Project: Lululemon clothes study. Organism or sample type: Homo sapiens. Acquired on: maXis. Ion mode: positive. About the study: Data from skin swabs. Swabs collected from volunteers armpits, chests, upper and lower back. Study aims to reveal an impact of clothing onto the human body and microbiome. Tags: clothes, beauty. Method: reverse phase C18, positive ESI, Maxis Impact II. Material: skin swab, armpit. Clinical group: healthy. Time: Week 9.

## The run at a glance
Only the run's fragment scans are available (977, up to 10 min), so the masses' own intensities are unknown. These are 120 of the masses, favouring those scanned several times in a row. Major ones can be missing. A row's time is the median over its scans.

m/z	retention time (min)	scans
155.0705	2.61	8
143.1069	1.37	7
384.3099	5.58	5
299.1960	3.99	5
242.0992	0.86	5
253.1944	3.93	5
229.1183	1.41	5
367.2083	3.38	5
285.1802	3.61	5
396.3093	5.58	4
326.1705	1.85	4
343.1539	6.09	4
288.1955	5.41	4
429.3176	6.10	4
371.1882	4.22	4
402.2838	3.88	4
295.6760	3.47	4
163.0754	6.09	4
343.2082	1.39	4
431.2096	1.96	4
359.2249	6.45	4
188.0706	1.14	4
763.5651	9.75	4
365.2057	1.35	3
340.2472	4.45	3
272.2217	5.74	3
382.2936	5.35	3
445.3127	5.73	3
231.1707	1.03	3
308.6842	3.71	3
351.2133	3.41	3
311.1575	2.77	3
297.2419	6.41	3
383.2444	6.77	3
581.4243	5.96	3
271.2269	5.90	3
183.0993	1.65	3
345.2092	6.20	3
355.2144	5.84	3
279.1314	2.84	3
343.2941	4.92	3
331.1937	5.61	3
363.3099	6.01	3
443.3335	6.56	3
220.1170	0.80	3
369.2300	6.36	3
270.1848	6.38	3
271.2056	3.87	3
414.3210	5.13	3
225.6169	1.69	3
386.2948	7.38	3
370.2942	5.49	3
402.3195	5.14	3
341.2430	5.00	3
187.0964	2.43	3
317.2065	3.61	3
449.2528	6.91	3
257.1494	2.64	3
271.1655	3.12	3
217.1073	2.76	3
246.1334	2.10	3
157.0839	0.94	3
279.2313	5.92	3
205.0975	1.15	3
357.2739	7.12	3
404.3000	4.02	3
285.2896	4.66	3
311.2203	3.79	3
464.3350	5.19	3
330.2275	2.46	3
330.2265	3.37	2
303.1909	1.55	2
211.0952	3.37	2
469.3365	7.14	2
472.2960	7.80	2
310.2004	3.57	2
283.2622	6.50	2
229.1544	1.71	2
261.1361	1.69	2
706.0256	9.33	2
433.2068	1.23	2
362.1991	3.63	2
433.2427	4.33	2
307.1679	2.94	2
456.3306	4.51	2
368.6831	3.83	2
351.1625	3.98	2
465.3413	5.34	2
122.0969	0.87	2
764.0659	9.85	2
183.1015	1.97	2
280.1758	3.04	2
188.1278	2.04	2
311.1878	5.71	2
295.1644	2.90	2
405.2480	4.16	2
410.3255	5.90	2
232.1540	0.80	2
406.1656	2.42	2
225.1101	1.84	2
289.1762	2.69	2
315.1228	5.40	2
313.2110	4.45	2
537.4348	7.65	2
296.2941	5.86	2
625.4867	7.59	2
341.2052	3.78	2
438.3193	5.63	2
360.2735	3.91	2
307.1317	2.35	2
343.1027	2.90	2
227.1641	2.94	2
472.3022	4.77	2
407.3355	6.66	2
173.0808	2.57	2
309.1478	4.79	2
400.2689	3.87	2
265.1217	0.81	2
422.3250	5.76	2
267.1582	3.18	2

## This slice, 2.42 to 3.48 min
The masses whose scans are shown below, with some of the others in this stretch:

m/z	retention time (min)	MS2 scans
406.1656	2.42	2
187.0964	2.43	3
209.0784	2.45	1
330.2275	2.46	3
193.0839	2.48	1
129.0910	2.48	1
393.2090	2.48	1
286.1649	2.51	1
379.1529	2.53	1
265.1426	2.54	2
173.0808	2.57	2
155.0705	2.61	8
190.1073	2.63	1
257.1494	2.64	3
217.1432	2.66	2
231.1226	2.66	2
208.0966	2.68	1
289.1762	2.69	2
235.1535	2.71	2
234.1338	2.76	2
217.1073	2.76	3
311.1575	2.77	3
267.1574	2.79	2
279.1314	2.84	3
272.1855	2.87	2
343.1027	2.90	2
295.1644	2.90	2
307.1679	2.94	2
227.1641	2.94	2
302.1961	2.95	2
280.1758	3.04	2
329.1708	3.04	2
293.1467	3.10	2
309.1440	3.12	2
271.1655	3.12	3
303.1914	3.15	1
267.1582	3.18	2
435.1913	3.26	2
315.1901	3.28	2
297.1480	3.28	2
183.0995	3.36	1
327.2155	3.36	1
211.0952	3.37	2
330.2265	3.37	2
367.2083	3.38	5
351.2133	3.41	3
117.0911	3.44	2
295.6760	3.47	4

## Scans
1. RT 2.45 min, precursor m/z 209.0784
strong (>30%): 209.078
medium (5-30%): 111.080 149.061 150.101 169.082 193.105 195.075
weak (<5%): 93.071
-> Ion formula probably C9H14NaO4+. A better scan would help confirm this.

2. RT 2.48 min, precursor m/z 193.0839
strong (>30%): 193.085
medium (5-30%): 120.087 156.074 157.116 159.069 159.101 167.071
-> Ion formula probably C9H14NaO3+. A better scan would help confirm this.

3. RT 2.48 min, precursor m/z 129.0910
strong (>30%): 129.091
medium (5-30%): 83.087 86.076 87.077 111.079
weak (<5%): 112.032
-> Ion C7H13O2+, likely [M+H]+ of C7H12O2; structure open. (p = 0.91).
Peak formulas, by exact mass:
  83.087 C6H11+
  111.079 C7H11O+
  129.091 precursor
Ranked candidates for C7H12O2 [M+H]+:
  3-methyl-4-propyloxetan-2-one, CCCC1OC(=O)C1C, p=20%
  5-propyloxolan-2-one, CCCC1CCC(=O)O1, p=9%
  2-methylhexano-6-lactone, CC1CCCCOC1=O, p=8%
  none of these, p=63%

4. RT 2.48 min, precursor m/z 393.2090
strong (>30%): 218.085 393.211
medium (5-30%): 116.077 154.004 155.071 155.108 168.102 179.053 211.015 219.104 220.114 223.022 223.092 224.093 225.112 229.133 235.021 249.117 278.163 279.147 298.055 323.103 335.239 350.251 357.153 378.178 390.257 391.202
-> Ion formula probably C16H34NaO9+. This ion alone may not settle the call. Much of the strong signal is not assigned to this ion.

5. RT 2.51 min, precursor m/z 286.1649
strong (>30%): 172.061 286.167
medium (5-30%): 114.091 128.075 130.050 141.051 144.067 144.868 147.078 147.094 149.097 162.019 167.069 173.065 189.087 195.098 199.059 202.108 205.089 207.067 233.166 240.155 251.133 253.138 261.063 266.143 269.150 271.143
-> Ion C14H24NO5+, likely [M+H]+ of C14H23NO5; structure open. A better scan would help confirm this. (p = 0.90).
Peak formulas, by exact mass:
  114.091 C6H12NO+
  130.050 C5H8NO3+
  144.067 C6H10NO3+
  149.097 C10H13O+
  167.069 C9H11O3+
  172.061 C7H10NO4+
  199.059 C9H11O5+
  202.108 C9H16NO4+
  286.167 precursor

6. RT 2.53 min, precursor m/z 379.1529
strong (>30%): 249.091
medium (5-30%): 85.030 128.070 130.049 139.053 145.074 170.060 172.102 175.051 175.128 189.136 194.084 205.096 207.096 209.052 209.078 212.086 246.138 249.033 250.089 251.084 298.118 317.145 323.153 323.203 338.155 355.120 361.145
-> Losses from the precursor: H2O to 361.145. Fragments with one fitting formula: 85.030 C4H5O2+. Tentative formulas, best first: C15H27N2O7S+ 0.30.

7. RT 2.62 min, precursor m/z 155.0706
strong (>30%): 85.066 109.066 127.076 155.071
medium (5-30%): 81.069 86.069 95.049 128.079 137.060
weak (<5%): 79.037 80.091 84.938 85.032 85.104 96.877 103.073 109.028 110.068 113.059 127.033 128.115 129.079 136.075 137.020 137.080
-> The ion is C8H11O3+. (p = 1.00).
Peak formulas, by exact mass:
  81.069 C6H9+
  85.066 C5H9O+
  95.049 C6H7O+
  109.066 C7H9O+
  127.076 C7H11O2+
  137.060 C8H9O2+
  155.071 precursor

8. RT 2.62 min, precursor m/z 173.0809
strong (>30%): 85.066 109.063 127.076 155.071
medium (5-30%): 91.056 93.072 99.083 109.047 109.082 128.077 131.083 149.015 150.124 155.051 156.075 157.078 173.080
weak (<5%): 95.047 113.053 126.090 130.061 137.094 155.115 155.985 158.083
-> Ion C8H13O4+, likely [M+H]+ of C8H12O4; structure open. (p = 0.96).
Peak formulas, by exact mass:
  85.066 C5H9O+
  91.056 C7H7+
  93.072 C7H9+
  95.047 C6H7O+
  109.063 C7H9O+
  127.076 C7H11O2+
  155.071 C8H11O3+
  173.080 precursor

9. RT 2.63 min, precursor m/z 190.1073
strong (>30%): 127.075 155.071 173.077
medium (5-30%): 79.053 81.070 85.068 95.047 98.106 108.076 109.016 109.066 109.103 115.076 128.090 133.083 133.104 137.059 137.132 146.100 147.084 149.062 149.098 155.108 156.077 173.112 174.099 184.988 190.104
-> Comes out with scan 8, and together they fit one molecule, C8H12O4, as [M+H]+ there and [M+NH4]+ here. That would make the ion C8H16NO4+.

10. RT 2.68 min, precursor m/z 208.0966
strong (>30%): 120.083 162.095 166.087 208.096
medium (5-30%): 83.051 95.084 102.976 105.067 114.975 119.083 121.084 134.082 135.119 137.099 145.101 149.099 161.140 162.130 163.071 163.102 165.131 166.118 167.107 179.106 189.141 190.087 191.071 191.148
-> Ion C11H14NO3+, likely [M+H]+ of C11H13NO3; structure open. Much of the strong signal is not assigned to this ion.

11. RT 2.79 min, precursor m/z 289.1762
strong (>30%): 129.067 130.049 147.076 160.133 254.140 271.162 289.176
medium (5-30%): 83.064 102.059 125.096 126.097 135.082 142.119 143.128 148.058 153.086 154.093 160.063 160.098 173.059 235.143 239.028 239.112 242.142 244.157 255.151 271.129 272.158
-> Ion C13H25N2O5+, likely [M+H]+ of C13H24N2O5; structure open. (p = 0.90).
Peak formulas, by exact mass:
  125.096 C8H13O+
  129.067 C5H9N2O2+
  130.049 C5H8NO3+
  135.082 C9H11O+
  147.076 C5H11N2O3+
  153.086 C4H13N2O4+
  160.098 C7H14NO3+
  160.133 C8H18NO2+
  235.143 C13H19N2O2+
  244.157 C12H22NO4+
  254.140 C13H20NO4+
  271.162 C13H23N2O4+
  289.176 precursor
Ranked candidates for C13H24N2O5 [M+H]+:
  5-amino-2-(3-hydroxyoctanoylamino)-5-oxopentanoic acid, CCCCCC(O)CC(=O)NC(CCC(N)=O)C(=O)O (in silico), p=18%
  CCCCC(C)(O)CC(=O)NC(CCC(N)=O)C(=O)O, p=6%
  none of these, p=76%

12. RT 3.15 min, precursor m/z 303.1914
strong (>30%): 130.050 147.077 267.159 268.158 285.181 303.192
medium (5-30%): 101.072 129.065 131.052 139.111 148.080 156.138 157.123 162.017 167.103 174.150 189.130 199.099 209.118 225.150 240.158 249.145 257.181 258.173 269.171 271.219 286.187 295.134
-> Ion C14H27N2O5+, likely [M+H]+ of C14H26N2O5; structure open. (p = 0.96).
Peak formulas, by exact mass:
  101.072 C4H9N2O+
  129.065 C5H9N2O2+
  130.050 C5H8NO3+
  139.111 C9H15O+
  147.077 C5H11N2O3+
  156.138 C9H18NO+
  157.123 C9H17O2+
  167.103 C5H15N2O4+
  174.150 C9H20NO2+
  189.130 C13H17O+
  209.118 C12H17O3+
  225.150 C13H21O3+
  240.158 C13H22NO3+
  249.145 C10H21N2O5+
  258.173 C13H24NO4+
  285.181 C14H25N2O4+
  303.192 precursor

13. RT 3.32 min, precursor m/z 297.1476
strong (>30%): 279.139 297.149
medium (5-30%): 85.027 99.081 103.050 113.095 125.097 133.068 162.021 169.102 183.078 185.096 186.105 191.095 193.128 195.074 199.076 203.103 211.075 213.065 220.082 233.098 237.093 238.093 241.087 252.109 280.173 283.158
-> Ion formula probably C19H21O3+.

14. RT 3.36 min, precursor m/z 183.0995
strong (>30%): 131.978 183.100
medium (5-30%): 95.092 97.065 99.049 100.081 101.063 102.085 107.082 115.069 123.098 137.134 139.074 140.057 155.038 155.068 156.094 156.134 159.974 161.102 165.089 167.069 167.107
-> Ion formula probably C10H15O3+. A better scan would help confirm this. Much of the strong signal is not assigned to this ion.

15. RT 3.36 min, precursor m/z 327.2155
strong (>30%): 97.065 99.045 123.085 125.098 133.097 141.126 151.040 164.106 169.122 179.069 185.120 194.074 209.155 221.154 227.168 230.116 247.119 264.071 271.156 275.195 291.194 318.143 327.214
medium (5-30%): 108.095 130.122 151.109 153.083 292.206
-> Ion formula probably C18H31O5+. A better scan would help confirm this. (p = 0.74).
Peak formulas, by exact mass:
  97.065 C6H9O+
  99.045 C5H7O2+
  141.126 C9H17O+
  151.040 C8H7O3+
  169.122 C10H17O2+
  179.069 C10H11O3+
  209.155 C13H21O2+
  221.154 C14H21O2+
  271.156 C14H23O5+
  291.194 C18H27O3+
  327.214 precursor

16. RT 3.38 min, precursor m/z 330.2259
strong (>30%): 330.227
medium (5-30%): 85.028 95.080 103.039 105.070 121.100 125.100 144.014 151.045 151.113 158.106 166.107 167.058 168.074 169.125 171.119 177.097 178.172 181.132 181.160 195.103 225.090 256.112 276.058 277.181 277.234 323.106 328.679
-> Ion formula probably C17H32NO5+. A better scan would help confirm this. Much of the strong signal is not assigned to this ion.

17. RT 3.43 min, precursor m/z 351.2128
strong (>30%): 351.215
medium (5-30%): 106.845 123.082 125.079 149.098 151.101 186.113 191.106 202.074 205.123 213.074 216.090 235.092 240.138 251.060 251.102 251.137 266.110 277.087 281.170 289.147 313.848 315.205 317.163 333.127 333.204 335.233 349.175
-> Ion formula probably C20H31O5+. A better scan would help confirm this.

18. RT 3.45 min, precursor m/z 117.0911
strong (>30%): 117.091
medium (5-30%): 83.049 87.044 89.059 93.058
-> Ion C6H13O2+, likely [M+H]+ of C6H12O2; structure open. (p = 0.83).
Peak formulas, by exact mass:
  83.049 C5H7O+
  87.044 C4H7O2+
  89.059 C4H9O2+
  117.091 precursor

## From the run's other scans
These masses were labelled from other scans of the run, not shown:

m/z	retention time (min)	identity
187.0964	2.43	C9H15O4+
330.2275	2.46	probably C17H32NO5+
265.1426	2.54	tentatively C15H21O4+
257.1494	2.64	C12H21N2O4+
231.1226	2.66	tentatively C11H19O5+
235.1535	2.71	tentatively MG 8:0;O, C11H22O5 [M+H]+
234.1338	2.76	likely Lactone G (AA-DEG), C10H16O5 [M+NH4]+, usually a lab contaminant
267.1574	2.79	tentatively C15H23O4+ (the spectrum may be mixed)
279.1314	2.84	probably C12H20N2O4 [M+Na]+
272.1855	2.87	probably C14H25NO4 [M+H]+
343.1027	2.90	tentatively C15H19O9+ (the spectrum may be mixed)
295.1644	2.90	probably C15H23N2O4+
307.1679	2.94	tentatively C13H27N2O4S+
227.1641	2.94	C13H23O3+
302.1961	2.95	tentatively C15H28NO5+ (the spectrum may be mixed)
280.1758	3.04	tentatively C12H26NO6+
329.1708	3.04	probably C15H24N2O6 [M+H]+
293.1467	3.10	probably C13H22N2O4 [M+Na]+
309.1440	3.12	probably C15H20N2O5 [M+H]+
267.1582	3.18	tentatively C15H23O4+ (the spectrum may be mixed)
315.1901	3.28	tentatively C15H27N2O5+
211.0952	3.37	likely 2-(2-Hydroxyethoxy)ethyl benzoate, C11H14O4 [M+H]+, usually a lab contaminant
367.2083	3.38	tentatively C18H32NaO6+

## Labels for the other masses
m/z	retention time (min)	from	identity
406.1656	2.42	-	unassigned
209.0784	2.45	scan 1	tentatively C9H14NaO4+
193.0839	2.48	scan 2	tentatively C9H14NaO3+
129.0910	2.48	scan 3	probably C7H12O2 [M+H]+
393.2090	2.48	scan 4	tentatively C16H34NaO9+ (the spectrum may be mixed)
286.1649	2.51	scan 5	probably C14H23NO5 [M+H]+
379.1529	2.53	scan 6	unassigned
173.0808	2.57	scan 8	probably C8H12O4 [M+H]+
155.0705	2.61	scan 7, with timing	probably [M+H-H2O]+ of the molecule that gives 173.0808 (C8H12O4)
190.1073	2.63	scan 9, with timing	probably [M+NH4]+ of the molecule that gives 173.0808 (C8H12O4)
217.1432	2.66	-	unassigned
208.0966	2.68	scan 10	probably C11H13NO3 [M+H]+ (the spectrum may be mixed)
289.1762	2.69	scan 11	probably C13H24N2O5 [M+H]+
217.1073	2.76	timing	probably [M+H]+ of the molecule that gives 234.1338 (likely Lactone G (AA-DEG)), usually a lab contaminant
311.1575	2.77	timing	probably [M+Na]+ of the molecule that gives 289.1762 (C13H24N2O5)
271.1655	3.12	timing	probably [M+H]+ of the molecule that gives 293.1467 (C13H22N2O4)
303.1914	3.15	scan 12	probably C14H26N2O5 [M+H]+
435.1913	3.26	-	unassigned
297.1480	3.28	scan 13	tentatively C19H21O3+
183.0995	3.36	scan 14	tentatively C10H15O3+ (the spectrum may be mixed)
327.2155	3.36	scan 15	tentatively C18H31O5+
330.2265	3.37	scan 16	tentatively C17H32NO5+ (the spectrum may be mixed)
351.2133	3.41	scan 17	tentatively C20H31O5+
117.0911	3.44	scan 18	probably C6H12O2 [M+H]+
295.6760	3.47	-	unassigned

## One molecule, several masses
- At 2.57 min, 3 masses probably come from one molecule, C8H12O4: 173.0808 [M+H]+, 190.1073 [M+NH4]+ and 155.0705 [M+H-H2O]+.
- At 2.69 min, 2 masses probably come from one molecule, C13H24N2O5: 289.1762 [M+H]+ and 311.1575 [M+Na]+.
- At 2.76 min, 2 masses probably come from one molecule, likely Lactone G (AA-DEG) (C10H16O5), usually a lab contaminant: 234.1338 [M+NH4]+ and 217.1073 [M+H]+.
- At 3.10 min, 2 masses probably come from one molecule, C13H22N2O4: 293.1467 [M+Na]+ and 271.1655 [M+H]+.